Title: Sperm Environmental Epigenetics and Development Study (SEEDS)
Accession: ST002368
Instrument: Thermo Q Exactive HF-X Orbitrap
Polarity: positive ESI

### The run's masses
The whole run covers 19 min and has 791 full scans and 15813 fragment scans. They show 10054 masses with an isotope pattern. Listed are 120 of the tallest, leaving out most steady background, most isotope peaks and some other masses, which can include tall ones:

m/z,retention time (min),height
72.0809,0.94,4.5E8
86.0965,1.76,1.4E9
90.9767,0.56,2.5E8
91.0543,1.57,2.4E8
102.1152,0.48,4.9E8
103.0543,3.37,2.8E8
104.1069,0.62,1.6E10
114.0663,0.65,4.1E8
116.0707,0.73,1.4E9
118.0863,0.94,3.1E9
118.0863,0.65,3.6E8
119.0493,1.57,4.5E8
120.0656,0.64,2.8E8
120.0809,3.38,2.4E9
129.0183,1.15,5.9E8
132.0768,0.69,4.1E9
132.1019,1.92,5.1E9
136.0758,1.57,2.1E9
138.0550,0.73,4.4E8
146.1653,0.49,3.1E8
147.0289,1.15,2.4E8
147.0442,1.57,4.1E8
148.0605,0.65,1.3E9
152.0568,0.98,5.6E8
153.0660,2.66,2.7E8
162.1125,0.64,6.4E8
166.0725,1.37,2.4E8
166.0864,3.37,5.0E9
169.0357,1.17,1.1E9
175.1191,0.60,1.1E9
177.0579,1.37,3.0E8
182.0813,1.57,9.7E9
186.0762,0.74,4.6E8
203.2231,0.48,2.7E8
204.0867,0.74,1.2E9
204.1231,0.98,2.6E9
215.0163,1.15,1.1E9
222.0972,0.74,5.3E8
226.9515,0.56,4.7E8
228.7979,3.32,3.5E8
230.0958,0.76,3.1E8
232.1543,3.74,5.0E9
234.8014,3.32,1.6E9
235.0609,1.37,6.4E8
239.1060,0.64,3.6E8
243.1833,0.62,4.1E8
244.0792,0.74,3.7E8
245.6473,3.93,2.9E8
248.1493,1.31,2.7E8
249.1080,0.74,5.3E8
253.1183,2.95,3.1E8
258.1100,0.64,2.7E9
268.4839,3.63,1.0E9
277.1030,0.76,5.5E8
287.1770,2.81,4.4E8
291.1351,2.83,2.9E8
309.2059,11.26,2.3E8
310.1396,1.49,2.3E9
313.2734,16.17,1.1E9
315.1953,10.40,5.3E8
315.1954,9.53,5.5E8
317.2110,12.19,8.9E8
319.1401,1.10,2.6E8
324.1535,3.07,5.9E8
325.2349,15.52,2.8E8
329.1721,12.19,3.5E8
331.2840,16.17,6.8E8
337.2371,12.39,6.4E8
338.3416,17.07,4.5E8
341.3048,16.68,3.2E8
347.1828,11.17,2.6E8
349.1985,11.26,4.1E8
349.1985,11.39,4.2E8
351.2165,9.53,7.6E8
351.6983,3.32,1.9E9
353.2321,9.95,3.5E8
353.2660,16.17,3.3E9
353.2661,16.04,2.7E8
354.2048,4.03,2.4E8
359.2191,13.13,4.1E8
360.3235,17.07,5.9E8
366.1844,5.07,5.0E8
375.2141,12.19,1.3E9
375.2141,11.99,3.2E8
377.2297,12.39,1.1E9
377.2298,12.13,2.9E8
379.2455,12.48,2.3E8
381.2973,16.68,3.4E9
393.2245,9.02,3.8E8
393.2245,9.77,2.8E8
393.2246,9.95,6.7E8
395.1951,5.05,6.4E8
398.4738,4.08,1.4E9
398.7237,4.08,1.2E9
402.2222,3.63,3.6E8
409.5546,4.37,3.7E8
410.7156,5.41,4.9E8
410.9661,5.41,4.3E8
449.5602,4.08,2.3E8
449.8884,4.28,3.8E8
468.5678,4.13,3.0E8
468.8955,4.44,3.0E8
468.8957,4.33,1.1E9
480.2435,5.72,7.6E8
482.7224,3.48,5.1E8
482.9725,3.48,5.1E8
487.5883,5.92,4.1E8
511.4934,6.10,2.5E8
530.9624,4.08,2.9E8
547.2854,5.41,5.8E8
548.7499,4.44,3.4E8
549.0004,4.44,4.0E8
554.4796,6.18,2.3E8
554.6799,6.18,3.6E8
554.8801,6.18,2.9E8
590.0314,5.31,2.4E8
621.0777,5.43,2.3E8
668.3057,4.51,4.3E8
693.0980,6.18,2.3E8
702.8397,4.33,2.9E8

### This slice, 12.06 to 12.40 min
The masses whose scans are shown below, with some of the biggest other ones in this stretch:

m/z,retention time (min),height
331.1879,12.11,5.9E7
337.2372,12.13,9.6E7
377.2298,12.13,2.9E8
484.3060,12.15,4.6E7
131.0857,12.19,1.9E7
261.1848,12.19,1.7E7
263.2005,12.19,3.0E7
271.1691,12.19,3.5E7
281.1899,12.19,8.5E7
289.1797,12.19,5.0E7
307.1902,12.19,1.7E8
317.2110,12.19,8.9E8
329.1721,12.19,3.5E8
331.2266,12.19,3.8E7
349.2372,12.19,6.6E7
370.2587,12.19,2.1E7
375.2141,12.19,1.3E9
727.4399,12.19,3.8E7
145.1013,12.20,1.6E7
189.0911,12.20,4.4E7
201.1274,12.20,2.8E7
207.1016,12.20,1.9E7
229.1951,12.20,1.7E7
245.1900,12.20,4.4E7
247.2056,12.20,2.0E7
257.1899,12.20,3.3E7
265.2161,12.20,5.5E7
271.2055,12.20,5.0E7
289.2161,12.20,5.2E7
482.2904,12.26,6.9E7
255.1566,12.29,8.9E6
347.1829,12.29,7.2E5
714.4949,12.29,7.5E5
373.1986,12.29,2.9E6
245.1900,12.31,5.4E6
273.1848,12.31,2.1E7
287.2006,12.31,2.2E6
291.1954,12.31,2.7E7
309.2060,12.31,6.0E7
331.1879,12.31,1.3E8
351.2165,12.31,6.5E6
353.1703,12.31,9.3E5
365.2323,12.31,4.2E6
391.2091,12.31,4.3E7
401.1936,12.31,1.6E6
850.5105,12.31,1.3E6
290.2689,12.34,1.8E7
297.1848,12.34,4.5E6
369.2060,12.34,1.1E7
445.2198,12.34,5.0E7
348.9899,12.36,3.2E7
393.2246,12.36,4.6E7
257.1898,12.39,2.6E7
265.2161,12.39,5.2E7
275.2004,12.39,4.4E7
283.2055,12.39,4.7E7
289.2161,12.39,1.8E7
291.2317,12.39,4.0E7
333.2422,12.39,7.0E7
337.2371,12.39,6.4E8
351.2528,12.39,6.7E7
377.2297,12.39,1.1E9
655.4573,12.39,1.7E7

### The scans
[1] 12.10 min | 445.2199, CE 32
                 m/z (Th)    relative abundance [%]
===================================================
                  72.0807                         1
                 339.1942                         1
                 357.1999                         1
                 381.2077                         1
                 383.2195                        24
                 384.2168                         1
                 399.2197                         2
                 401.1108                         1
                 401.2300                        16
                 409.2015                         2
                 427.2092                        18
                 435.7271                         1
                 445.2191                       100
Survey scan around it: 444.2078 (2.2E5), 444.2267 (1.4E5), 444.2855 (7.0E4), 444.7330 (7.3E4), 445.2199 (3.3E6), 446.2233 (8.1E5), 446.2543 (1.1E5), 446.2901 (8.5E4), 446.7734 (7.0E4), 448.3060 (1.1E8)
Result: Likely formula C23H34O7 ([M+Na]+, ion C23H34NaO7+). Estimated probability 0.94.
Peak formulas, by exact mass:
- 445.2191 precursor
- 427.2092 C23H32NaO6+ loss of H2O
- 401.2300 C22H34NaO5+ loss of CO2
- 383.2195 C22H32NaO4+ loss of CH2O3
- 339.1942 C20H28NaO3+

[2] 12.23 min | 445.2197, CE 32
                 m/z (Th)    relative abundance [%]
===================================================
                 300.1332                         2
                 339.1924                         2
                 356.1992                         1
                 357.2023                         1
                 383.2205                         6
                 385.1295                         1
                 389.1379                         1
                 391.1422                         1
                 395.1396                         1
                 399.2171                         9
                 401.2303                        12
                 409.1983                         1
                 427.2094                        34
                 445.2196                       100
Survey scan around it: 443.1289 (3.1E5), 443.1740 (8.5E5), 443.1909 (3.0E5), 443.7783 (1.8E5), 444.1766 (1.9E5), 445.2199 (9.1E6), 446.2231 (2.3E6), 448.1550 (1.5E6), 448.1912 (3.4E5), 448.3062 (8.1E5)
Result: Likely formula C23H34O7 ([M+Na]+, ion C23H34NaO7+). Estimated probability 0.94.
Peak formulas, by exact mass:
- 445.2196 precursor
- 427.2094 C23H32NaO6+ loss of H2O
- 401.2303 C22H34NaO5+ loss of CO2
- 383.2205 C22H32NaO4+ loss of CH2O3
- 339.1924 C20H28NaO3+

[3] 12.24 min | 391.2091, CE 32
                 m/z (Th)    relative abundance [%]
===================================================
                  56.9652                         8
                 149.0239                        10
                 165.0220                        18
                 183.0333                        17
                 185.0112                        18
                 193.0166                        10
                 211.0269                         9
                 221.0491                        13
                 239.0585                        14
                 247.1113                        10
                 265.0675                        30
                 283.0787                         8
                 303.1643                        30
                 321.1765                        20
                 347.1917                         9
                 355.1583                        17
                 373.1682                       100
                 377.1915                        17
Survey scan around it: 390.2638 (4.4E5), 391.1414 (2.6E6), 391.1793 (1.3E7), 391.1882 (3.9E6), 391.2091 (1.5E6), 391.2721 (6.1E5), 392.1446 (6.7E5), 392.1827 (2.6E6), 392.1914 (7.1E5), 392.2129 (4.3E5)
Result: Tentative composition C20H32NaO6+. A better scan would help confirm this. Some main peaks are unassigned, so the spectrum may be mixed. The spectrum may be mixed.

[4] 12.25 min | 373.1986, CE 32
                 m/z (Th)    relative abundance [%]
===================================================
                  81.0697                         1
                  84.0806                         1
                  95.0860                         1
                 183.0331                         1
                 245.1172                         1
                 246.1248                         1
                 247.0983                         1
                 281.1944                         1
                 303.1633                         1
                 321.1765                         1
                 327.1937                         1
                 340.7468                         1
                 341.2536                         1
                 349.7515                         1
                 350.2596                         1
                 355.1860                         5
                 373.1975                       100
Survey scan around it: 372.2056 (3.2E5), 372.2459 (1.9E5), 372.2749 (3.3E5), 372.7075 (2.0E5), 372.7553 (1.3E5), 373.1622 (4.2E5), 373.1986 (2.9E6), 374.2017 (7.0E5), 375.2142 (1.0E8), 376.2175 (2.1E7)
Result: Neutral losses: CH2O2 to 327.1937. Small ions: 95.0860 C7H11+, 84.0806 C5H10N+, 81.0697 C6H9+. No confident formula. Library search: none.

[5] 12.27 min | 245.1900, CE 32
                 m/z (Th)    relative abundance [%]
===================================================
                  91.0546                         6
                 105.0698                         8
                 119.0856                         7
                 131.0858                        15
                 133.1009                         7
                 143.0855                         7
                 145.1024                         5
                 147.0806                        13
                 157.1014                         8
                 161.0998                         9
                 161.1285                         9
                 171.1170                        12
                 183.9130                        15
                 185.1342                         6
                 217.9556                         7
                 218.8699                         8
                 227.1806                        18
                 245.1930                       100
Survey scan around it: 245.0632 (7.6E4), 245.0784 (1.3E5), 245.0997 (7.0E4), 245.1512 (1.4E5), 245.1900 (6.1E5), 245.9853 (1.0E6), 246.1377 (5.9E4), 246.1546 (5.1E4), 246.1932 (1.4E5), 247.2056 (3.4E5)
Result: Neutral losses: H2O to 227.1806. Small ions: 171.1170 C13H15+, 157.1014 C12H13+, 143.0855 C11H11+, 133.1009 C10H13+, 131.0858 C10H11+, 119.0856 C9H11+, 105.0698 C8H9+, 91.0546 C7H7+. No confident formula. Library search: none.

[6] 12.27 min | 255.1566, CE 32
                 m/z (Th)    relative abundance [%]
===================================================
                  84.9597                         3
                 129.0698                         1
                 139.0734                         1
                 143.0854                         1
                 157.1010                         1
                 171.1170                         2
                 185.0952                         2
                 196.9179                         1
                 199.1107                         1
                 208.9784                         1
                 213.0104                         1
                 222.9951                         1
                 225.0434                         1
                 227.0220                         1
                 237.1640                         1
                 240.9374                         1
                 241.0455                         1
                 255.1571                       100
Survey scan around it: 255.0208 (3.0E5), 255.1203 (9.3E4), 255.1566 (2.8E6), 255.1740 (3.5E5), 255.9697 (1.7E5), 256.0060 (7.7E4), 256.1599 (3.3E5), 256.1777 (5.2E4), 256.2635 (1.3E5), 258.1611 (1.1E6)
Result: No confident formula. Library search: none.

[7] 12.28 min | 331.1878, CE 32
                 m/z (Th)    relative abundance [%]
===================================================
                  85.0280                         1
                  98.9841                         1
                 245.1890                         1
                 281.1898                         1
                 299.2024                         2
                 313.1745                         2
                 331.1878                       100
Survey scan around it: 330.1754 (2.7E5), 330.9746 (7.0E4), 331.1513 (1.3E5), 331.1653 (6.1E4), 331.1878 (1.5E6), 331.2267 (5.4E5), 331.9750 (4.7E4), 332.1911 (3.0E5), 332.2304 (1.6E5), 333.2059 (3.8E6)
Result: Tentative composition C18H28NaO4+.

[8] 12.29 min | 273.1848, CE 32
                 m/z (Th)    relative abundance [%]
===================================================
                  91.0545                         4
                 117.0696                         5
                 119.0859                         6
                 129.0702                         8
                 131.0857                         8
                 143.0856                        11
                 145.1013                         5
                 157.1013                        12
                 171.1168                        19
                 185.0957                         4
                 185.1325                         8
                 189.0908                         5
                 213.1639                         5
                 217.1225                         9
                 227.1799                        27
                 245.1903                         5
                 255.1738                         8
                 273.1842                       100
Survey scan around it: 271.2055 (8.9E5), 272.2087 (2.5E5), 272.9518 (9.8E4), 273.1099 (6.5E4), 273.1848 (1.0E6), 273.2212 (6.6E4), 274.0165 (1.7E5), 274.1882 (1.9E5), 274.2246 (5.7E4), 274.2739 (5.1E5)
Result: The ion is C18H25O2+. Estimated probability 0.99.
Peak formulas, by exact mass:
- 273.1842 precursor
- 255.1738 C18H23O+ loss of H2O
- 245.1903 C17H25O+ loss of CO
- 227.1799 C17H23+ loss of CH2O2
- 217.1225 C14H17O2+ loss of C4H8
- 213.1639 C16H21+ loss of C2H4O2
- 189.0908 C12H13O2+ loss of C6H12
- 185.1325 C14H17+ loss of C4H8O2
- 185.0957 C13H13O+ loss of C5H12O
- 171.1168 C13H15+
- 157.1013 C12H13+
- 145.1013 C11H13+
- 143.0856 C11H11+
- 131.0857 C10H11+
- 129.0702 C10H9+
- 119.0859 C9H11+
- 117.0696 C9H9+
- 91.0545 C7H7+

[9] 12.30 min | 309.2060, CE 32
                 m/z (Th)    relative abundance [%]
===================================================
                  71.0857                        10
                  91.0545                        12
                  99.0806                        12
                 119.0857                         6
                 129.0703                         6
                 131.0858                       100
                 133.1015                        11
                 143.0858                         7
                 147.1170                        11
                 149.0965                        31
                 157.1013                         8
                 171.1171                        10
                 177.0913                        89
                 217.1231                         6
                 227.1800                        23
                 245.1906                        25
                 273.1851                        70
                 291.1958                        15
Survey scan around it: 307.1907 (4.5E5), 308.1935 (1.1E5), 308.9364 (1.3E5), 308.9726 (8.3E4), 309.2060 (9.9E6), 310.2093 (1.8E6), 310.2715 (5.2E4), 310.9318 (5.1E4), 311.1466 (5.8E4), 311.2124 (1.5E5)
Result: Comes out with scan 7, and together they fit one molecule, C18H28O4, as [M+Na]+ there and [M+H]+ here. The ion is then C18H29O4+.
Peak formulas, by exact mass:
- 291.1958 C18H27O3+ loss of H2O
- 273.1851 C18H25O2+ loss of 2 H2O
- 245.1906 C17H25O+ loss of CH2O2 + H2O
- 227.1800 C17H23+
- 177.0913 C11H13O2+
- 157.1013 C12H13+
- 149.0965 C10H13O+
- 147.1170 C11H15+
- 143.0858 C11H11+
- 133.1015 C10H13+
- 131.0858 C10H11+
- 129.0703 C10H9+
- 119.0857 C9H11+
- 99.0806 C6H11O+
- 91.0545 C7H7+
- 71.0857 C5H11+

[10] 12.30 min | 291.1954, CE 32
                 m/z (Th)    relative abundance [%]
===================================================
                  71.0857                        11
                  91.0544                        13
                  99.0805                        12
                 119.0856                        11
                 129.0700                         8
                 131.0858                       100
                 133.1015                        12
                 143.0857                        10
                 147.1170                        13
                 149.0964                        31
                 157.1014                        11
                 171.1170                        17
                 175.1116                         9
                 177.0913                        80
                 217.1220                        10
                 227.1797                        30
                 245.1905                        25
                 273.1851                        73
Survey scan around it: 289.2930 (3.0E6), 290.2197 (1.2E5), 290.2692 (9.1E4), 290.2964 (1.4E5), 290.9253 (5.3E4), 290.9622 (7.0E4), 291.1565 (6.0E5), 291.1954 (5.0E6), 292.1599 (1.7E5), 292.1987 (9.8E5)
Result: The ion is C18H27O3+. Estimated probability 1.00.
Peak formulas, by exact mass:
- 273.1851 C18H25O2+ loss of H2O
- 245.1905 C17H25O+ loss of CH2O2
- 227.1797 C17H23+ loss of CH2O2 + H2O
- 217.1220 C14H17O2+ loss of C4H10O
- 177.0913 C11H13O2+
- 175.1116 C12H15O+
- 171.1170 C13H15+
- 157.1014 C12H13+
- 149.0964 C10H13O+
- 147.1170 C11H15+
- 143.0857 C11H11+
- 133.1015 C10H13+
- 131.0858 C10H11+
- 129.0700 C10H9+
- 119.0856 C9H11+
- 99.0805 C6H11O+
- 91.0544 C7H7+
- 71.0857 C5H11+

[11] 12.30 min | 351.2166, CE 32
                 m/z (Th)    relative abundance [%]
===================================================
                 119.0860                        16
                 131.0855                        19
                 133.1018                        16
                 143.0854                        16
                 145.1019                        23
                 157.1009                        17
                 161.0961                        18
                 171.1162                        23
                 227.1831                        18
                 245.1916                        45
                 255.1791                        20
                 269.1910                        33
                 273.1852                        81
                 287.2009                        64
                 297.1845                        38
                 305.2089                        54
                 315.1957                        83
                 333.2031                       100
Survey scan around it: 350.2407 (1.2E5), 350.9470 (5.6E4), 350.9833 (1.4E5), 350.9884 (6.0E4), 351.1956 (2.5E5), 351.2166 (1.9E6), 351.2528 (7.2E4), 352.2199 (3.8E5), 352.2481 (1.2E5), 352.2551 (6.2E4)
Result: Likely formula C20H30O5 ([M+H]+, ion C20H31O5+). Estimated probability 0.95.
Peak formulas, by exact mass:
- 315.1957 C20H27O3+ loss of 2 H2O
- 297.1845 C20H25O2+ loss of 3 H2O
- 287.2009 C19H27O2+ loss of CH2O2 + H2O
- 273.1852 C18H25O2+ loss of C2H6O3
- 269.1910 C19H25O+
- 171.1162 C13H15+
- 161.0961 C11H13O+
- 157.1009 C12H13+
- 145.1019 C11H13+
- 143.0854 C11H11+
- 133.1018 C10H13+
- 131.0855 C10H11+
- 119.0860 C9H11+

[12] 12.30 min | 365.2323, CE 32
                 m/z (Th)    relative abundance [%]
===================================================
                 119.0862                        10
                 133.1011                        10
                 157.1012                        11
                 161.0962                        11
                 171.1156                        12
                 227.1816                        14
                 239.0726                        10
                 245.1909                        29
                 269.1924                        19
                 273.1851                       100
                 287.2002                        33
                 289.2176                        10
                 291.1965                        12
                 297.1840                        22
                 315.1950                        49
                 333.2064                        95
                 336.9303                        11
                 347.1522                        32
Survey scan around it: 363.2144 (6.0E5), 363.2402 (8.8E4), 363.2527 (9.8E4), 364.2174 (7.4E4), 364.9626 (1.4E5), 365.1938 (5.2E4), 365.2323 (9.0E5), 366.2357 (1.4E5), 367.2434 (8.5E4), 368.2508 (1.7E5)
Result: Likely formula C21H32O5 ([M+H]+, ion C21H33O5+). Estimated probability 0.82.
Peak formulas, by exact mass:
- 333.2064 C20H29O4+ loss of CH4O
- 315.1950 C20H27O3+
- 291.1965 C18H27O3+ loss of C3H6O2
- 287.2002 C19H27O2+ loss of C2H6O3
- 273.1851 C18H25O2+ loss of C3H8O3
- 245.1909 C17H25O+
- 161.0962 C11H13O+
- 157.1012 C12H13+
- 133.1011 C10H13+
- 119.0862 C9H11+

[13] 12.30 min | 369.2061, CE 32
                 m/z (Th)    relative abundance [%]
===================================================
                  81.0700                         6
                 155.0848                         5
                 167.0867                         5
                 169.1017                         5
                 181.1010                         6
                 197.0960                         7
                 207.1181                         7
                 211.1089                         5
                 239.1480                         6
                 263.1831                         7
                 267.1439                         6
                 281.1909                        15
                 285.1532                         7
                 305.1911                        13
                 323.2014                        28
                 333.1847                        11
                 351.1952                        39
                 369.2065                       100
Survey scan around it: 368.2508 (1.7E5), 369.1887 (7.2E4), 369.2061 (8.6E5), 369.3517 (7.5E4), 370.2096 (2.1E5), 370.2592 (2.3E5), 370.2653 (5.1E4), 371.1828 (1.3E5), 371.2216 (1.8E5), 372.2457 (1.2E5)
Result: The ion is C23H29O4+. Estimated probability 0.97.
Peak formulas, by exact mass:
- 369.2065 precursor
- 351.1952 C23H27O3+ loss of H2O
- 333.1847 C23H25O2+ loss of 2 H2O
- 323.2014 C22H27O2+ loss of CH2O2
- 305.1911 C22H25O+ loss of CH2O2 + H2O
- 281.1909 C20H25O+ loss of C3H4O3
- 197.0960 C14H13O+
- 181.1010 C14H13+
- 169.1017 C13H13+
- 167.0867 C13H11+
- 155.0848 C12H11+
- 81.0700 C6H9+

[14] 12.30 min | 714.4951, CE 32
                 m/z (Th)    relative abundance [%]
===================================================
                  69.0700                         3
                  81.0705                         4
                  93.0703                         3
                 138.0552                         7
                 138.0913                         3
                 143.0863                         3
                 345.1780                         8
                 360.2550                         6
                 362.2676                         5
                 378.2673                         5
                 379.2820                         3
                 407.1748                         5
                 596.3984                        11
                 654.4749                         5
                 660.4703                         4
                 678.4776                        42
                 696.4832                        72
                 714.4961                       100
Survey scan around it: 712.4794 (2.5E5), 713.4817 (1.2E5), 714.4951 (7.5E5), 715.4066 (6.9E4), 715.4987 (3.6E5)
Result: Tentative composition C42H68NO8+. Estimated probability 0.61.
Peak formulas, by exact mass:
- 714.4961 precursor
- 696.4832 C42H66NO7+ loss of H2O
- 654.4749 C40H64NO6+ loss of C2H4O2
- 360.2550 C22H34NO3+
- 345.1780 C16H27NO7+•
- 143.0863 C11H11+
- 138.0913 C8H12NO+
- 138.0552 C7H8NO2+
- 93.0703 C7H9+
- 81.0705 C6H9+
- 69.0700 C5H9+

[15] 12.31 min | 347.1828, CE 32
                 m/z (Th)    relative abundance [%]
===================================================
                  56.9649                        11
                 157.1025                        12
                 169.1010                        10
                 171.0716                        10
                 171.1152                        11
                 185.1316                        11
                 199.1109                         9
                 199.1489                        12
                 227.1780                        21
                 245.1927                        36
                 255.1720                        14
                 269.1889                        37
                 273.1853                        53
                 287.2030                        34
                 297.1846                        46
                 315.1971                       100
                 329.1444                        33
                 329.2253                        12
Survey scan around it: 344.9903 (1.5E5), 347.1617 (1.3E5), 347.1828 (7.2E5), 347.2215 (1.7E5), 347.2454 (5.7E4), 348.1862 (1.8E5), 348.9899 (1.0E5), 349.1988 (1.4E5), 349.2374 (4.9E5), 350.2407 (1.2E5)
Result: Small ions: 169.1010 C13H13+. No confident formula. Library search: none.

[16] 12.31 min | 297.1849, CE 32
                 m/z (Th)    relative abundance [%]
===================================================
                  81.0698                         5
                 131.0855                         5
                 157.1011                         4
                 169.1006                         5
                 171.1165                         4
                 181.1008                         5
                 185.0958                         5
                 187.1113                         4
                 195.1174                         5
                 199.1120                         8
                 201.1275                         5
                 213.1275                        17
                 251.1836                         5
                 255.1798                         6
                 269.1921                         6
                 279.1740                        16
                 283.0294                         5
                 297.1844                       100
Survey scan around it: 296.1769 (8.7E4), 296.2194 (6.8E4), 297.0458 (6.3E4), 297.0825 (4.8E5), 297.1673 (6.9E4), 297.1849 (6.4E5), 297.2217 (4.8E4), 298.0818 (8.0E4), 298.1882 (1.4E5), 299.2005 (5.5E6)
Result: The ion is C20H25O2+. Estimated probability 1.00.
Peak formulas, by exact mass:
- 297.1844 precursor
- 279.1740 C20H23O+ loss of H2O
- 213.1275 C15H17O+ loss of C5H8O
- 201.1275 C14H17O+ loss of C6H8O
- 199.1120 C14H15O+ loss of C6H10O
- 195.1174 C15H15+
- 187.1113 C13H15O+
- 185.0958 C13H13O+
- 181.1008 C14H13+
- 171.1165 C13H15+
- 169.1006 C13H13+
- 157.1011 C12H13+
- 131.0855 C10H11+
- 81.0698 C6H9+

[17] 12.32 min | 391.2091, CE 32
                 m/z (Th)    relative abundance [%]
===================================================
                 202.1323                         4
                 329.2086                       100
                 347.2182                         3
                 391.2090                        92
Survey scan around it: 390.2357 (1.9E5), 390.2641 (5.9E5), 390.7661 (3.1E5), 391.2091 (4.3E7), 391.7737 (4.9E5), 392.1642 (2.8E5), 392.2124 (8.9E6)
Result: Likely formula C20H32O6 ([M+Na]+, ion C20H32NaO6+). Estimated probability 0.78.
Peak formulas, by exact mass:
- 391.2090 precursor
- 329.2086 C19H30NaO3+ loss of CH2O3

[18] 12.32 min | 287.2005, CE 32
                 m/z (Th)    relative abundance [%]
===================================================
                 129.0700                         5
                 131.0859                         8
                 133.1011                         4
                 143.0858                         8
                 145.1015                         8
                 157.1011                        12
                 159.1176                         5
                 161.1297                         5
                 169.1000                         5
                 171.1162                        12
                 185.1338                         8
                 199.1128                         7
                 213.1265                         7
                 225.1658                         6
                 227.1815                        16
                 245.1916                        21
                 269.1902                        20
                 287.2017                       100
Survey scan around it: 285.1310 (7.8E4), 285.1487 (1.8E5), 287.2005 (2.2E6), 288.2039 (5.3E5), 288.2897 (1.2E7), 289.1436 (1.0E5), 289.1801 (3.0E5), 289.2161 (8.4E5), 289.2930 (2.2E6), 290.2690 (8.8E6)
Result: Appears at about the same time as scan 12, which has this ion among its fragments, so it may be a piece broken off in the ion source. Without that clue: The ion is C19H27O2+. Estimated probability 1.00.
Peak formulas, by exact mass:
- 287.2017 precursor
- 269.1902 C19H25O+ loss of H2O
- 199.1128 C14H15O+ loss of C5H12O
- 171.1162 C13H15+
- 159.1176 C12H15+
- 157.1011 C12H13+
- 145.1015 C11H13+
- 143.0858 C11H11+
- 133.1011 C10H13+
- 131.0859 C10H11+
- 129.0700 C10H9+

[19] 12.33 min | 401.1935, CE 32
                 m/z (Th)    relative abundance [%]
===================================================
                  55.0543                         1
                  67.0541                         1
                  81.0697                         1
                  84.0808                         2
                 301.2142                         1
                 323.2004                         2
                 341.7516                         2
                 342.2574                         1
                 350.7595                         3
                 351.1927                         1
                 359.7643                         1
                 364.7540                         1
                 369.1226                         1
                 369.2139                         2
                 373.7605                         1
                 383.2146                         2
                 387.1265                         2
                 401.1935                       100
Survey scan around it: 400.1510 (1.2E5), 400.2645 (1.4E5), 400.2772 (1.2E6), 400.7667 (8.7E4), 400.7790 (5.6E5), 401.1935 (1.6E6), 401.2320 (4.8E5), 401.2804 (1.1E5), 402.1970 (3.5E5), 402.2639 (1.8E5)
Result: Small ions: 84.0808 C5H10N+, 81.0697 C6H9+, 67.0541 C5H7+, 55.0543 C4H7+. No confident formula. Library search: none.

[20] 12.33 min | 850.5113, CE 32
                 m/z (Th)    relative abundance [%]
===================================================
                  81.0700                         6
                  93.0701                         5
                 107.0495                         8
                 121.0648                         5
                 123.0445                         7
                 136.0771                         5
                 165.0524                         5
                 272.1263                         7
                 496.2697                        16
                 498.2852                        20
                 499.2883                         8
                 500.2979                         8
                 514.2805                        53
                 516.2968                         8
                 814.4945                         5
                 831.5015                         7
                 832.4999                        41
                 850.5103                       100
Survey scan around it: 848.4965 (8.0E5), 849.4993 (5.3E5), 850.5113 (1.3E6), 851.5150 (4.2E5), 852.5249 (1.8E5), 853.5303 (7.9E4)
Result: Neutral losses: H2O to 832.4999. Small ions: 123.0445 C7H7O2+, 121.0648 C8H9O+, 107.0495 C7H7O+, 93.0701 C7H9+, 81.0700 C6H9+. No confident formula. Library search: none.

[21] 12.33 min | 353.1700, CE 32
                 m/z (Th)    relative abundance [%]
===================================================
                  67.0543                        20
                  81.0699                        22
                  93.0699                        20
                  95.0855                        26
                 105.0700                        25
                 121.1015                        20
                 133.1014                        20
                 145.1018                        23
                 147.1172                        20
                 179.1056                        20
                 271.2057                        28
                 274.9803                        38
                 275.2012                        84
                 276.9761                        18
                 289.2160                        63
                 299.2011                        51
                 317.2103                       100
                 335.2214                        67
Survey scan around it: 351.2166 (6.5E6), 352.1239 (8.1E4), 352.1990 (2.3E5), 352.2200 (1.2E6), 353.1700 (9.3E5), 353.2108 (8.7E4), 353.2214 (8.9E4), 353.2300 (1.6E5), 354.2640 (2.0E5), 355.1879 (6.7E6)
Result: Elutes with scan 7, and the two masses fit one molecule, C18H28O4, as [M+Na]+ there and [M+2Na-H]+ here. Without that clue: Small ions: 147.1172 C11H15+, 145.1018 C11H13+, 133.1014 C10H13+, 121.1015 C9H13+, 105.0700 C8H9+, 95.0855 C7H11+, 93.0699 C7H9+, 81.0699 C6H9+, 67.0543 C5H7+. No confident formula. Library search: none.

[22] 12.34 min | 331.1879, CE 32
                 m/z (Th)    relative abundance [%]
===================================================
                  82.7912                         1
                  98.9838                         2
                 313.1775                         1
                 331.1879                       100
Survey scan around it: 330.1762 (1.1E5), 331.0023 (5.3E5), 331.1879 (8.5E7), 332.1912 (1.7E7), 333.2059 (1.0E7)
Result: Tentative composition C18H28NaO4+. Estimated probability 0.67.
Peak formulas, by exact mass:
- 331.1879 precursor
- 313.1775 C18H26NaO3+ loss of H2O

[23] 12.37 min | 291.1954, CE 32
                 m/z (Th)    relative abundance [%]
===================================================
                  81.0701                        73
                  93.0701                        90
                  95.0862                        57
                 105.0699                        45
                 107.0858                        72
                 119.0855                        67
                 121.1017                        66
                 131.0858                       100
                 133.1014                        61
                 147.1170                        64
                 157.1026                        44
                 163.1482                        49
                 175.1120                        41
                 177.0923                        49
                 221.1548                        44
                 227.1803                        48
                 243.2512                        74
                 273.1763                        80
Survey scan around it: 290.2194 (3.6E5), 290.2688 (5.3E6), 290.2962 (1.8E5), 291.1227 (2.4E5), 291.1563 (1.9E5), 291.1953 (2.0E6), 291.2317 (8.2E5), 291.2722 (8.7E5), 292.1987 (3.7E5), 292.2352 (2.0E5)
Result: The ion is C18H27O3+. Estimated probability 0.99.
Peak formulas, by exact mass:
- 227.1803 C17H23+ loss of CH2O2 + H2O
- 221.1548 C14H21O2+ loss of C4H6O
- 175.1120 C12H15O+
- 163.1482 C12H19+
- 147.1170 C11H15+
- 133.1014 C10H13+
- 131.0858 C10H11+
- 121.1017 C9H13+
- 119.0855 C9H11+
- 107.0858 C8H11+
- 105.0699 C8H9+
- 95.0862 C7H11+
- 93.0701 C7H9+
- 81.0701 C6H9+

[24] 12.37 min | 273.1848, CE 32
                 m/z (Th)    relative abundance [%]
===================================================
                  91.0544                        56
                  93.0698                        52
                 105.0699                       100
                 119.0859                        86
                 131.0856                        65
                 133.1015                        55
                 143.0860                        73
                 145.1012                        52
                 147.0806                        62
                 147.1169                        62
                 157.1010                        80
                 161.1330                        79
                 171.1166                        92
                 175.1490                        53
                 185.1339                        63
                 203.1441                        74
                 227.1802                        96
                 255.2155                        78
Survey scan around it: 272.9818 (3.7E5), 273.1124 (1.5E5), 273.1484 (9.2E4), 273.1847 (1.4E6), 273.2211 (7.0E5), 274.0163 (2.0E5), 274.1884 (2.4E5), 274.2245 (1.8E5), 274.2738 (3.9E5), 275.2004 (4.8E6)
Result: The ion is C18H25O2+. Estimated probability 1.00.
Peak formulas, by exact mass:
- 227.1802 C17H23+ loss of CH2O2
- 203.1441 C14H19O+ loss of C4H6O
- 175.1490 C13H19+ loss of C5H6O2
- 171.1166 C13H15+
- 161.1330 C12H17+
- 157.1010 C12H13+
- 147.1169 C11H15+
- 147.0806 C10H11O+
- 145.1012 C11H13+
- 143.0860 C11H11+
- 133.1015 C10H13+
- 131.0856 C10H11+
- 119.0859 C9H11+
- 105.0699 C8H9+
- 93.0698 C7H9+
- 91.0544 C7H7+

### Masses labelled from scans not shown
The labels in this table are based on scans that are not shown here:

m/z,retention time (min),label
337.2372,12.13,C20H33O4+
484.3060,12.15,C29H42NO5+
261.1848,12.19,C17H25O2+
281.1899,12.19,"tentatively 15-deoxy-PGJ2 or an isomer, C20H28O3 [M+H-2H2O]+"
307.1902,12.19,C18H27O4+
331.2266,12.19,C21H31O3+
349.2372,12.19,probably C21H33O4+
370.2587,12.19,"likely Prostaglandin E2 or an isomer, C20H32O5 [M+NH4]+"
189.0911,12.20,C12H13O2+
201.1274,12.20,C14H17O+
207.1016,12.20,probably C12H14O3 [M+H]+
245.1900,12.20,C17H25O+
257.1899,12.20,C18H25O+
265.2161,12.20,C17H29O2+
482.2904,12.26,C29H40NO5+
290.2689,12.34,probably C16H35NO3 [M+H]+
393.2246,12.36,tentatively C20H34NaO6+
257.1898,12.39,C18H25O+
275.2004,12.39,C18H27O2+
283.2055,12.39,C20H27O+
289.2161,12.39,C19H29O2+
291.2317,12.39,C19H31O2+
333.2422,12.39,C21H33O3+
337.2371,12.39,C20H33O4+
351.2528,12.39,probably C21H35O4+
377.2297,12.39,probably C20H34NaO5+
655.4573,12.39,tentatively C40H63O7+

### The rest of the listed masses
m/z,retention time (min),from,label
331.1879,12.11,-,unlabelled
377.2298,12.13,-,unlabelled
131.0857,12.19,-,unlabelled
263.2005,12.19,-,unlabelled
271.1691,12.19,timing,probably [M+H-2H2O]+ of the molecule that gives 307.1902 (C18H26O4)
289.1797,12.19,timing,probably [M+H-H2O]+ of the molecule that gives 307.1902 (C18H26O4)
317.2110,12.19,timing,probably [M+H-2H2O]+ of the molecule that gives 370.2587 (likely Prostaglandin E2 or an isomer)
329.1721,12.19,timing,probably [M+Na]+ of the molecule that gives 307.1902 (C18H26O4)
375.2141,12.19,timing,probably [M+Na]+ of the molecule that gives 370.2587 (likely Prostaglandin E2 or an isomer)
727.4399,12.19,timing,probably [2M+Na]+ of the molecule that gives 370.2587 (likely Prostaglandin E2 or an isomer)
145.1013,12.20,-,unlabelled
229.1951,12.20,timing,probably [M+H-2H2O]+ of the molecule that gives 265.2161 (C17H28O2)
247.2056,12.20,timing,probably [M+H-H2O]+ of the molecule that gives 265.2161 (C17H28O2)
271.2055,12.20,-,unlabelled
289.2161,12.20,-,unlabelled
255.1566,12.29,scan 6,unlabelled
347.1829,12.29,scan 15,unlabelled
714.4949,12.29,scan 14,tentatively C42H68NO8+
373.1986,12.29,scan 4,unlabelled
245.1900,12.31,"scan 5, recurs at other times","unlabelled (perhaps background, or a peak's tail)"
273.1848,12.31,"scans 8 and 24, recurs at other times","C18H25O2+ (perhaps background, or a peak's tail)"
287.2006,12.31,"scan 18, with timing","C19H27O2+, probably an in-source fragment of the molecule that gives 365.2323 (C21H32O5)"
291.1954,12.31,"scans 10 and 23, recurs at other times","C18H27O3+ (perhaps background, or a peak's tail)"
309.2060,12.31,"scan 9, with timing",probably [M+H]+ of the molecule that gives 331.1879 (tentatively C18H28O4)
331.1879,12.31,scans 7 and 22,"tentatively C18H28NaO4+, which with 309.2060 and 353.1703 fits [M+Na]+ of C18H28O4"
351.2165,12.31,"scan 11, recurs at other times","probably C20H30O5 [M+H]+ (perhaps background, or a peak's tail)"
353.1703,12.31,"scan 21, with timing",probably [M+2Na-H]+ of the molecule that gives 331.1879 (tentatively C18H28O4)
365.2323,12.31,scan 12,probably C21H32O5 [M+H]+
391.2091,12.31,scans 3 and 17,probably C20H32O6 [M+Na]+
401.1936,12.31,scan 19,unlabelled
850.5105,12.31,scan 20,unlabelled
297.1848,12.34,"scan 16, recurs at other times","C20H25O2+ (perhaps background, or a peak's tail)"
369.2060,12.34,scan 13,C23H29O4+
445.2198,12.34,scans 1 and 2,probably C23H34O7 [M+Na]+
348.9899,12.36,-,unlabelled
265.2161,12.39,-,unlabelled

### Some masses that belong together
- At 12.19 min, 4 masses probably come from one molecule, likely Prostaglandin E2 or an isomer (C20H32O5): 370.2587 [M+NH4]+, 375.2141 [M+Na]+, 317.2110 [M+H-2H2O]+ and 727.4399 [2M+Na]+.
- At 12.19 min, 4 masses probably come from one molecule, C18H26O4: 307.1902 [M+H]+, 329.1721 [M+Na]+, 289.1797 [M+H-H2O]+ and 271.1691 [M+H-2H2O]+.
- At 12.20 min, 3 masses probably come from one molecule, C17H28O2: 265.2161 [M+H]+, 247.2056 [M+H-H2O]+ and 229.1951 [M+H-2H2O]+.
- At 12.31 min, 2 masses probably come from one molecule, C21H32O5: 365.2323 [M+H]+ and 287.2006 fragment.
- At 12.31 min, 3 masses probably come from one molecule, C18H28O4: 331.1879 [M+Na]+, 309.2060 [M+H]+ and 353.1703 [M+2Na-H]+.